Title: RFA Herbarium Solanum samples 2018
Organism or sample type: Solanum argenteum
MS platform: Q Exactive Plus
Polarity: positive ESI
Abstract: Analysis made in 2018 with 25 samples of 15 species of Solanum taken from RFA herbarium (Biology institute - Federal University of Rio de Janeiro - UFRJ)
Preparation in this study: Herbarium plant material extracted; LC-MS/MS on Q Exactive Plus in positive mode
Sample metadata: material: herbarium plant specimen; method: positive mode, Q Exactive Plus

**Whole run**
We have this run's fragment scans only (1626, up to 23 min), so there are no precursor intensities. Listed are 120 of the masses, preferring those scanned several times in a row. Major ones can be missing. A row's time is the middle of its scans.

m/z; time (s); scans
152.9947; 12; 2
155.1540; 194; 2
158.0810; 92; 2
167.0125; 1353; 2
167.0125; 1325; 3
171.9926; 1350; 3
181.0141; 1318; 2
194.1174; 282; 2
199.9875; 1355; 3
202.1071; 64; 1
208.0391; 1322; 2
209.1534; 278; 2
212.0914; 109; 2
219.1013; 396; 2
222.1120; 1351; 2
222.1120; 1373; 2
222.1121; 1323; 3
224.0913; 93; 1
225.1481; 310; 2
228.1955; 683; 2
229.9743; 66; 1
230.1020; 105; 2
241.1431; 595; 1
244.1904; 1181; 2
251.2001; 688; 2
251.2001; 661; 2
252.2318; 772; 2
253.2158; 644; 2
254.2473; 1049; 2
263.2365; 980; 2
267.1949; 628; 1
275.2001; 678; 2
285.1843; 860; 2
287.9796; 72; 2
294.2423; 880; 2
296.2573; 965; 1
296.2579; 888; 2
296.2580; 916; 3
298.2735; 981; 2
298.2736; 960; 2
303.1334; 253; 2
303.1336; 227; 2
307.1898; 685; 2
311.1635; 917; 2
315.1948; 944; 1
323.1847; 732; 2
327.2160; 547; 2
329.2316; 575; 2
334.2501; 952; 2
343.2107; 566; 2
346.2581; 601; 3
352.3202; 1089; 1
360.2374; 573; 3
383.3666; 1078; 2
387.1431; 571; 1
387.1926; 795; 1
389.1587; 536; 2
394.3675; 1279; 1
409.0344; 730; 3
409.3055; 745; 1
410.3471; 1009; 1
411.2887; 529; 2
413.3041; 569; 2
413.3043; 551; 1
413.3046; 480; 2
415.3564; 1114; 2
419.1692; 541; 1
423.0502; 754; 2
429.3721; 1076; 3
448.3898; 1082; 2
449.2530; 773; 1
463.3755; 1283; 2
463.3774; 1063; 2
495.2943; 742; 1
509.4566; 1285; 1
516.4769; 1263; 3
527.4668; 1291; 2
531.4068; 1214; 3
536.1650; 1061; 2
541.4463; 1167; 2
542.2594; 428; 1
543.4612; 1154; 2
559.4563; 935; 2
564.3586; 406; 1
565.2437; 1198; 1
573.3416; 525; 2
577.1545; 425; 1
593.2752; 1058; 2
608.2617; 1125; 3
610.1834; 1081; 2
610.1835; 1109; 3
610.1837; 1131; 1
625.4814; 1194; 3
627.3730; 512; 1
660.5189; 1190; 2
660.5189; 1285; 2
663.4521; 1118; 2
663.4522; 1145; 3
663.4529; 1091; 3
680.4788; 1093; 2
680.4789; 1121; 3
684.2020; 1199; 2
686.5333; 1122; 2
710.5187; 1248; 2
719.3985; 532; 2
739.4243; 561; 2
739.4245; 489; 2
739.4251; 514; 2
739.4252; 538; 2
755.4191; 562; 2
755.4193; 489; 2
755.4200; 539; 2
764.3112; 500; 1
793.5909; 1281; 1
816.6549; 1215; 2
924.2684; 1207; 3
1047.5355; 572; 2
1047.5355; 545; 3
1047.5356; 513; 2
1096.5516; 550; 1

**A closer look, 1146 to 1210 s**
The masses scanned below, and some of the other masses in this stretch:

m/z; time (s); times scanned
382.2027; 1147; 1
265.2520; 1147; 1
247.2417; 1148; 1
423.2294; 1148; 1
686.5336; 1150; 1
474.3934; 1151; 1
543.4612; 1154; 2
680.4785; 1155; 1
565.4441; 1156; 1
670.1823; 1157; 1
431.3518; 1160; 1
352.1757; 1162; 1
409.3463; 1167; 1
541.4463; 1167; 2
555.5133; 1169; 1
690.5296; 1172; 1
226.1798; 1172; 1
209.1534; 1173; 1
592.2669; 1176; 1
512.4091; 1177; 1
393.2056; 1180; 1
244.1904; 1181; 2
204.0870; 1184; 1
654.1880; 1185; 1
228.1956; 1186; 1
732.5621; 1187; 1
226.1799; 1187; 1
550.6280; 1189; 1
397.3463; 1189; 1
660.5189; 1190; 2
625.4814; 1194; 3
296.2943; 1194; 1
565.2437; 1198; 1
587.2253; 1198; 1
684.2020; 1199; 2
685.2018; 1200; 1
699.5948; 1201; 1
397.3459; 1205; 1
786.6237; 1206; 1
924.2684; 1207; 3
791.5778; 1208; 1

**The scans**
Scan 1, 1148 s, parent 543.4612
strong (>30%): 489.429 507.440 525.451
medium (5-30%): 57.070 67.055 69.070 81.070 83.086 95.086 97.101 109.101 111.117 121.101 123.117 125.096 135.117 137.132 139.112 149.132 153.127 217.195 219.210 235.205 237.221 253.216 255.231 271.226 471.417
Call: Likely formula C32H62O6 ([M+H]+, ion C32H63O6+).
Assigned peaks:
57.070 = C4H9+
67.055 = C5H7+
69.070 = C5H9+
81.070 = C6H9+
83.086 = C6H11+
95.086 = C7H11+
97.101 = C7H13+
109.101 = C8H13+
111.117 = C8H15+
121.101 = C9H13+
123.117 = C9H15+
125.096 = C8H13O+
135.117 = C10H15+
137.132 = C10H17+
139.112 = C9H15O+
149.132 = C11H17+
153.127 = C10H17O+
217.195 = C16H25+
219.210 = C16H27+
235.205 = C16H27O+
237.221 = C16H29O+
253.216 = C16H29O2+
255.231 = C16H31O2+
271.226 = C16H31O3+
489.429 = C32H57O3+
507.440 = C32H59O4+
525.451 = C32H61O5+

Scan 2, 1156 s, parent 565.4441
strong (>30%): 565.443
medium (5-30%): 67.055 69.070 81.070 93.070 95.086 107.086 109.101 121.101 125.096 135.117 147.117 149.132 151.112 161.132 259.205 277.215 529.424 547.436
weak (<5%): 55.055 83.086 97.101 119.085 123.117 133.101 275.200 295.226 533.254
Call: Appears at about the same time as scan 1, and the two masses fit one molecule, C32H62O6, as [M+H]+ there and [M+Na]+ here. So this ion is probably C32H62NaO6+.
Assigned peaks:
55.055 = C4H7+
67.055 = C5H7+
69.070 = C5H9+
81.070 = C6H9+
83.086 = C6H11+
93.070 = C7H9+
95.086 = C7H11+
97.101 = C7H13+
107.086 = C8H11+
109.101 = C8H13+
119.085 = C9H11+
121.101 = C9H13+
123.117 = C9H15+
125.096 = C8H13O+
133.101 = C10H13+
135.117 = C10H15+
147.117 = C11H15+
149.132 = C11H17+
151.112 = C10H15O+
161.132 = C12H17+
259.205 = C18H27O+
275.200 = C18H27O2+
277.215 = C18H29O2+
295.226 = C18H31O3+
565.443 = C32H62NaO6+ (precursor)

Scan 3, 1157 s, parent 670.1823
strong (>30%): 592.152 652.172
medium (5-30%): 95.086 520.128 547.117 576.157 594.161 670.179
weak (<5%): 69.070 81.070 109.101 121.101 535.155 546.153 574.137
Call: Neutral losses: H2O to 652.172. Small ions: 95.086 C7H11+. No confident formula. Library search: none.

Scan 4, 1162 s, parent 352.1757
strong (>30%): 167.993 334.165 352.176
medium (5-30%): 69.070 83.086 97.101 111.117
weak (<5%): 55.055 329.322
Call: Likely formula C19H29NOS2 ([M+H]+, ion C19H30NOS2+).
Structure candidates for C19H29NOS2 [M+H]+, most likely first:
1-(1,3-benzothiazol-2-ylsulfanyl)dodecan-2-ol, CCCCCCCCCCC(O)CSc1nc2ccccc2s1 0.47
CCCCCCCCCC(C)(O)CSc1nc2ccccc2s1 (in silico) 0.03
not listed 0.50
Assigned peaks:
55.055 = C4H7+
69.070 = C5H9+
83.086 = C6H11+
97.101 = C7H13+
111.117 = C8H15+
167.993 = C7H6NS2+
334.165 = C19H28NS2+
352.176 = C19H30NOS2+ (precursor)

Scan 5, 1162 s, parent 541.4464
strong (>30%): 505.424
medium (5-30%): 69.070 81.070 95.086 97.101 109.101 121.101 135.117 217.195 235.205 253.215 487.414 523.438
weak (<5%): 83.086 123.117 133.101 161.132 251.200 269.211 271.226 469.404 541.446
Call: Likely formula C32H60O6 ([M+H]+, ion C32H61O6+).
Assigned peaks:
69.070 = C5H9+
81.070 = C6H9+
83.086 = C6H11+
95.086 = C7H11+
97.101 = C7H13+
109.101 = C8H13+
121.101 = C9H13+
123.117 = C9H15+
133.101 = C10H13+
135.117 = C10H15+
161.132 = C12H17+
217.195 = C16H25+
235.205 = C16H27O+
251.200 = C16H27O2+
253.215 = C16H29O2+
269.211 = C16H29O3+
271.226 = C16H31O3+
469.404 = C32H53O2+
487.414 = C32H55O3+
505.424 = C32H57O4+
541.446 = C32H61O6+ (precursor)

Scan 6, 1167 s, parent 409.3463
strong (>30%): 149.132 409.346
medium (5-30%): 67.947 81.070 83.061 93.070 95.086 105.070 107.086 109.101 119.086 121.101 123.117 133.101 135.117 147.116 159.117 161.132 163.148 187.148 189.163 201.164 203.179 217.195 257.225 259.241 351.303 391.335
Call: The ion is C29H45O+.
Assigned peaks:
81.070 = C6H9+
93.070 = C7H9+
95.086 = C7H11+
105.070 = C8H9+
107.086 = C8H11+
109.101 = C8H13+
119.086 = C9H11+
121.101 = C9H13+
123.117 = C9H15+
133.101 = C10H13+
135.117 = C10H15+
147.116 = C11H15+
149.132 = C11H17+
159.117 = C12H15+
161.132 = C12H17+
163.148 = C12H19+
187.148 = C14H19+
189.163 = C14H21+
201.164 = C15H21+
203.179 = C15H23+
217.195 = C16H25+
259.241 = C19H31+
351.303 = C26H39+
391.335 = C29H43+
409.346 = C29H45O+ (precursor)

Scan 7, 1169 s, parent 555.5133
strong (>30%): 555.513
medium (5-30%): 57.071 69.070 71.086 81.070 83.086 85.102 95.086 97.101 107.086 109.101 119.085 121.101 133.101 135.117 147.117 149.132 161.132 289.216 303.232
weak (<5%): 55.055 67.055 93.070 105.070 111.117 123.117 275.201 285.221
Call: Small ions: 161.132 C12H17+, 149.132 C11H17+, 147.117 C11H15+, 135.117 C10H15+, 133.101 C10H13+, 123.117 C9H15+, 121.101 C9H13+, 119.085 C9H11+, 111.117 C8H15+, 109.101 C8H13+, 107.086 C8H11+, 105.070 C8H9+, 97.101 C7H13+, 95.086 C7H11+, 93.070 C7H9+, 85.102 C6H13+, 83.086 C6H11+, 81.070 C6H9+. No confident formula. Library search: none.

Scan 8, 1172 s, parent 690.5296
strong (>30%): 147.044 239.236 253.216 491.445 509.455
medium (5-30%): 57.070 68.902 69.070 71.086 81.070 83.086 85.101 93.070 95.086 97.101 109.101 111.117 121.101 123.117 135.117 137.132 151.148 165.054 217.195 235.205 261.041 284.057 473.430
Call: Likely formula C41H68O7 ([M+NH4]+, ion C41H72NO7+).
Assigned peaks:
57.070 = C4H9+
69.070 = C5H9+
71.086 = C5H11+
81.070 = C6H9+
83.086 = C6H11+
85.101 = C6H13+
93.070 = C7H9+
95.086 = C7H11+
97.101 = C7H13+
109.101 = C8H13+
111.117 = C8H15+
121.101 = C9H13+
123.117 = C9H15+
135.117 = C10H15+
137.132 = C10H17+
147.044 = C9H7O2+
151.148 = C11H19+
165.054 = C9H9O3+
217.195 = C16H25+
235.205 = C16H27O+
239.236 = C16H31O+
253.216 = C16H29O2+
491.445 = C32H59O3+
509.455 = C32H61O4+

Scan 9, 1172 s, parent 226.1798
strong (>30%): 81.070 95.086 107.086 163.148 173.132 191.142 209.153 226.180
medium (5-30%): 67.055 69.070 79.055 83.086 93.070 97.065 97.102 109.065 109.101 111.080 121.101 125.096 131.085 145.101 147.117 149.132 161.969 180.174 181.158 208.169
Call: The ion is C13H24NO2+.
Assigned peaks:
67.055 = C5H7+
69.070 = C5H9+
79.055 = C6H7+
81.070 = C6H9+
83.086 = C6H11+
93.070 = C7H9+
95.086 = C7H11+
97.065 = C6H9O+
97.102 = C7H13+
107.086 = C8H11+
109.065 = C7H9O+
109.101 = C8H13+
111.080 = C7H11O+
121.101 = C9H13+
125.096 = C8H13O+
131.085 = C10H11+
145.101 = C11H13+
147.117 = C11H15+
149.132 = C11H17+
163.148 = C12H19+
173.132 = C13H17+
180.174 = C12H22N+
181.158 = C12H21O+
191.142 = C13H19O+
208.169 = C13H22NO+
209.153 = C13H21O2+
226.180 = C13H24NO2+ (precursor)

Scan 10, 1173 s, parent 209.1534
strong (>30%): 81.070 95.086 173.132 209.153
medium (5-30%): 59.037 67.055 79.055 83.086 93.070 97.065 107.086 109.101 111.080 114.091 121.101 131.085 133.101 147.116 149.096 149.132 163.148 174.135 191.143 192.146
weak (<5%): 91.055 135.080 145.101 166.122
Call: The ion is C13H21O2+.
Assigned peaks:
67.055 = C5H7+
79.055 = C6H7+
81.070 = C6H9+
83.086 = C6H11+
91.055 = C7H7+
93.070 = C7H9+
95.086 = C7H11+
97.065 = C6H9O+
107.086 = C8H11+
109.101 = C8H13+
111.080 = C7H11O+
121.101 = C9H13+
131.085 = C10H11+
133.101 = C10H13+
135.080 = C9H11O+
145.101 = C11H13+
147.116 = C11H15+
149.096 = C10H13O+
149.132 = C11H17+
163.148 = C12H19+
173.132 = C13H17+
191.143 = C13H19O+
209.153 = C13H21O2+ (precursor)

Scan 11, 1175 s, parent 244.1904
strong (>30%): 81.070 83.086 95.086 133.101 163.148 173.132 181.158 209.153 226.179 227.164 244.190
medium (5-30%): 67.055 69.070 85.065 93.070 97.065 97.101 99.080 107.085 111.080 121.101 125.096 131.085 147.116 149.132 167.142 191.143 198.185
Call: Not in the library, but it fragments like Brassylic acid (O=C(O)CCCCCCCCCCCC(=O)O) offset by -0.9840 = +HN -O. So [M+H]+ of C13H25NO3. The link is tentative.
Assigned peaks:
67.055 = C5H7+
69.070 = C5H9+
81.070 = C6H9+
83.086 = C6H11+
85.065 = C5H9O+
93.070 = C7H9+
95.086 = C7H11+
97.065 = C6H9O+
97.101 = C7H13+
107.085 = C8H11+
111.080 = C7H11O+
121.101 = C9H13+
125.096 = C8H13O+
131.085 = C10H11+
147.116 = C11H15+
149.132 = C11H17+
163.148 = C12H19+
173.132 = C13H17+
181.158 = C12H21O+
191.143 = C13H19O+
198.185 = C12H24NO+
209.153 = C13H21O2+
226.179 = C13H24NO2+
227.164 = C13H23O3+
244.190 = C13H26NO3+ (precursor)

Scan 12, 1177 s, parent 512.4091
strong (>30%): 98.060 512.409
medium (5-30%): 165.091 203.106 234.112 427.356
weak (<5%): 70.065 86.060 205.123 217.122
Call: The ion is C33H54NO3+.
Assigned peaks:
70.065 = C4H8N+
86.060 = C4H8NO+
98.060 = C5H8NO+
165.091 = C10H13O2+
203.106 = C13H15O2+
205.123 = C13H17O2+
217.122 = C14H17O2+
234.112 = C13H16NO3+
427.356 = C29H47O2+
512.409 = C33H54NO3+ (precursor)

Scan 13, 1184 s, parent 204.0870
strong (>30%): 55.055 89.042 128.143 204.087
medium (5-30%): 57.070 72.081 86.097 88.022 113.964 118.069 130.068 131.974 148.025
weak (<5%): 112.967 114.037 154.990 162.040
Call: The ion is C9H18NS2+.
Assigned peaks:
55.055 = C4H7+
57.070 = C4H9+
72.081 = C4H10N+
86.097 = C5H12N+
88.022 = C3H6NS+
89.042 = C4H9S+
114.037 = C5H8NS+
118.069 = C5H12NS+
128.143 = C8H18N+
130.068 = C6H12NS+
148.025 = C5H10NS2+
162.040 = C6H12NS2+
204.087 = C9H18NS2+ (precursor)

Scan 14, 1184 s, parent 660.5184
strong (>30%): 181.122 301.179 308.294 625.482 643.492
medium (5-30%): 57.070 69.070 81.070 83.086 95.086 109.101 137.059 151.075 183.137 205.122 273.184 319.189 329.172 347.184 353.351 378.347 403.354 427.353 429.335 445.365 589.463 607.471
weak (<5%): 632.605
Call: The ion is C40H70NO6+.
Assigned peaks:
57.070 = C4H9+
69.070 = C5H9+
81.070 = C6H9+
83.086 = C6H11+
95.086 = C7H11+
109.101 = C8H13+
137.059 = C8H9O2+
151.075 = C9H11O2+
181.122 = C11H17O2+
183.137 = C11H19O2+
205.122 = C13H17O2+
273.184 = C18H25O2+
301.179 = C19H25O3+
308.294 = C20H38NO+
319.189 = C19H27O4+
429.335 = C28H45O3+
589.463 = C40H61O3+
607.471 = C40H63O4+
625.482 = C40H65O5+
643.492 = C40H67O6+

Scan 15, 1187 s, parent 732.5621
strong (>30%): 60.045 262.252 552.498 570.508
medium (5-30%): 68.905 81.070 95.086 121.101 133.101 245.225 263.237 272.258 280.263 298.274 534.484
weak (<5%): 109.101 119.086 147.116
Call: Likely formula C40H77NO10 ([M+H]+, ion C40H78NO10+).
Assigned peaks:
60.045 = C2H6NO+
81.070 = C6H9+
95.086 = C7H11+
109.101 = C8H13+
119.086 = C9H11+
121.101 = C9H13+
133.101 = C10H13+
147.116 = C11H15+
245.225 = C18H29+
262.252 = C18H32N+
263.237 = C18H31O+
272.258 = C16H34NO2+
280.263 = C18H34NO+
298.274 = C18H36NO2+
552.498 = C34H66NO4+
570.508 = C34H68NO5+

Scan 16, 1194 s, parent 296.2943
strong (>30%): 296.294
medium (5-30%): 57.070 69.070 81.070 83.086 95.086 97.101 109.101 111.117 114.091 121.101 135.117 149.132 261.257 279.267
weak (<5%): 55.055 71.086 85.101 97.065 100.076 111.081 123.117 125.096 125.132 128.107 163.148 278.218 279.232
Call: Tentatively the lipid FA 19:1 amide (C19H37NO, [M+H]+).
Assigned peaks:
55.055 = C4H7+
57.070 = C4H9+
69.070 = C5H9+
71.086 = C5H11+
81.070 = C6H9+
83.086 = C6H11+
85.101 = C6H13+
95.086 = C7H11+
97.065 = C6H9O+
97.101 = C7H13+
100.076 = C5H10NO+
109.101 = C8H13+
111.081 = C7H11O+
111.117 = C8H15+
114.091 = C6H12NO+
121.101 = C9H13+
123.117 = C9H15+
125.096 = C8H13O+
125.132 = C9H17+
128.107 = C7H14NO+
135.117 = C10H15+
149.132 = C11H17+
261.257 = C19H33+
279.267 = C19H35O+
296.294 = C19H38NO+ (precursor)

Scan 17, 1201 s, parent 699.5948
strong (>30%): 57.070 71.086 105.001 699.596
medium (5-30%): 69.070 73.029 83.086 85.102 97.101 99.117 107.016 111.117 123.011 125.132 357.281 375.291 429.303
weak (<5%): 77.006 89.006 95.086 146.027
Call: Likely formula C42H82O5S ([M+H]+, ion C42H83O5S+).
Assigned peaks:
57.070 = C4H9+
69.070 = C5H9+
71.086 = C5H11+
73.029 = C3H5O2+
77.006 = C2H5OS+
83.086 = C6H11+
85.102 = C6H13+
89.006 = C3H5OS+
95.086 = C7H11+
97.101 = C7H13+
99.117 = C7H15+
105.001 = C3H5O2S+
107.016 = C3H7O2S+
111.117 = C8H15+
123.011 = C3H7O3S+
125.132 = C9H17+
357.281 = C21H41O2S+
429.303 = C24H45O4S+
699.596 = C42H83O5S+ (precursor)

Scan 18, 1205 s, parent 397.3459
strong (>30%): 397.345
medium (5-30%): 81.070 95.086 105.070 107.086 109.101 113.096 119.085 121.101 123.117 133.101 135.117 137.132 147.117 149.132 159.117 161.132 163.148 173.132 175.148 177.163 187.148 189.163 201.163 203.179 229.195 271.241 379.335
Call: The ion is C28H45O+.
Assigned peaks:
81.070 = C6H9+
95.086 = C7H11+
105.070 = C8H9+
107.086 = C8H11+
109.101 = C8H13+
113.096 = C7H13O+
119.085 = C9H11+
121.101 = C9H13+
123.117 = C9H15+
133.101 = C10H13+
135.117 = C10H15+
137.132 = C10H17+
147.117 = C11H15+
149.132 = C11H17+
159.117 = C12H15+
161.132 = C12H17+
163.148 = C12H19+
173.132 = C13H17+
175.148 = C13H19+
177.163 = C13H21+
187.148 = C14H19+
189.163 = C14H21+
201.163 = C15H21+
203.179 = C15H23+
229.195 = C17H25+
379.335 = C28H43+
397.345 = C28H45O+ (precursor)

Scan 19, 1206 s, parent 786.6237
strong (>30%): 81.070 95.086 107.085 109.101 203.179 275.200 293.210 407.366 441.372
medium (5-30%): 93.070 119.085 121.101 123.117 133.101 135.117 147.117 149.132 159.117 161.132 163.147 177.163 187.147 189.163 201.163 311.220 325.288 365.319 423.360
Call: Small ions: 161.132 C12H17+, 159.117 C12H15+, 149.132 C11H17+, 147.117 C11H15+, 135.117 C10H15+, 133.101 C10H13+, 123.117 C9H15+, 121.101 C9H13+, 119.085 C9H11+, 109.101 C8H13+, 107.085 C8H11+, 95.086 C7H11+, 93.070 C7H9+, 81.070 C6H9+. No confident formula. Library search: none.

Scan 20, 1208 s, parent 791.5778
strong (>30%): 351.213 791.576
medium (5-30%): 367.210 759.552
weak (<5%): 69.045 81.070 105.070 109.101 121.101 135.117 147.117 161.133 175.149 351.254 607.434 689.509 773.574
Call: Neutral losses: CH4O to 759.552. Small ions: 135.117 C10H15+, 121.101 C9H13+, 105.070 C8H9+. No confident formula. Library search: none.

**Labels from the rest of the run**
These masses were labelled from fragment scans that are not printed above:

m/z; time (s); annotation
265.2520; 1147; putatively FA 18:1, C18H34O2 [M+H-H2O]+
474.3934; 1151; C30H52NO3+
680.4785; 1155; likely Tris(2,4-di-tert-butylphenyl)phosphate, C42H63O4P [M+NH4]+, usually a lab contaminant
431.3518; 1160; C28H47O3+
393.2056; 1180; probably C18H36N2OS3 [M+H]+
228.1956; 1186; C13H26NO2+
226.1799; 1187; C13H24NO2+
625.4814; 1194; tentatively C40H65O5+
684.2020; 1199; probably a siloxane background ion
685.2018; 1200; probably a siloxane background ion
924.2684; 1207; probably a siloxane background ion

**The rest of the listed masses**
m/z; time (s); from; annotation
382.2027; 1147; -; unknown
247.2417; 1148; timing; probably [M+H-2H2O]+ of the molecule that gives 265.2520 (putatively FA 18:1)
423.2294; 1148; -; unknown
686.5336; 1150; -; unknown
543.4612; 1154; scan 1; probably C32H62O6 [M+H]+
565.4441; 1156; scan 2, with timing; probably [M+Na]+ of the molecule that gives 543.4612 (C32H62O6)
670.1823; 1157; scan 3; unknown
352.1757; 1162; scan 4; probably C19H29NOS2 [M+H]+
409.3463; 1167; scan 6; C29H45O+
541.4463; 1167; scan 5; probably C32H60O6 [M+H]+
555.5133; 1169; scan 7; unknown
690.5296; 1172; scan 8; probably C41H68O7 [M+NH4]+
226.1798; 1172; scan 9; C13H24NO2+
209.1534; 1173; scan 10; C13H21O2+
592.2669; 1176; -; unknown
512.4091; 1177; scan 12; C33H54NO3+
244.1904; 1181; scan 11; probably C13H25NO3 [M+H]+
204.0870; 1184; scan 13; C9H18NS2+
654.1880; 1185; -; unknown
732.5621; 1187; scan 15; probably C40H77NO10 [M+H]+
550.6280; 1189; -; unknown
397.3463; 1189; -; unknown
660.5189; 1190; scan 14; C40H70NO6+
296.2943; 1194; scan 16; tentatively FA 19:1 amide, C19H37NO [M+H]+, usually a lab contaminant
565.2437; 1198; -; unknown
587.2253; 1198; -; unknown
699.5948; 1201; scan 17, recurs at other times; probably C42H82O5S [M+H]+ (perhaps background, or a peak's tail)
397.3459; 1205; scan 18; C28H45O+
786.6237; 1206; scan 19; unknown
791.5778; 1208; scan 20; unknown

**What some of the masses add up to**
- At 1147 s, 2 masses probably come from one molecule, putatively FA 18:1 (C18H34O2): 265.2520 [M+H-H2O]+ and 247.2417 [M+H-2H2O]+.
- At 1154 s, 2 masses probably come from one molecule, C32H62O6: 543.4612 [M+H]+ and 565.4441 [M+Na]+.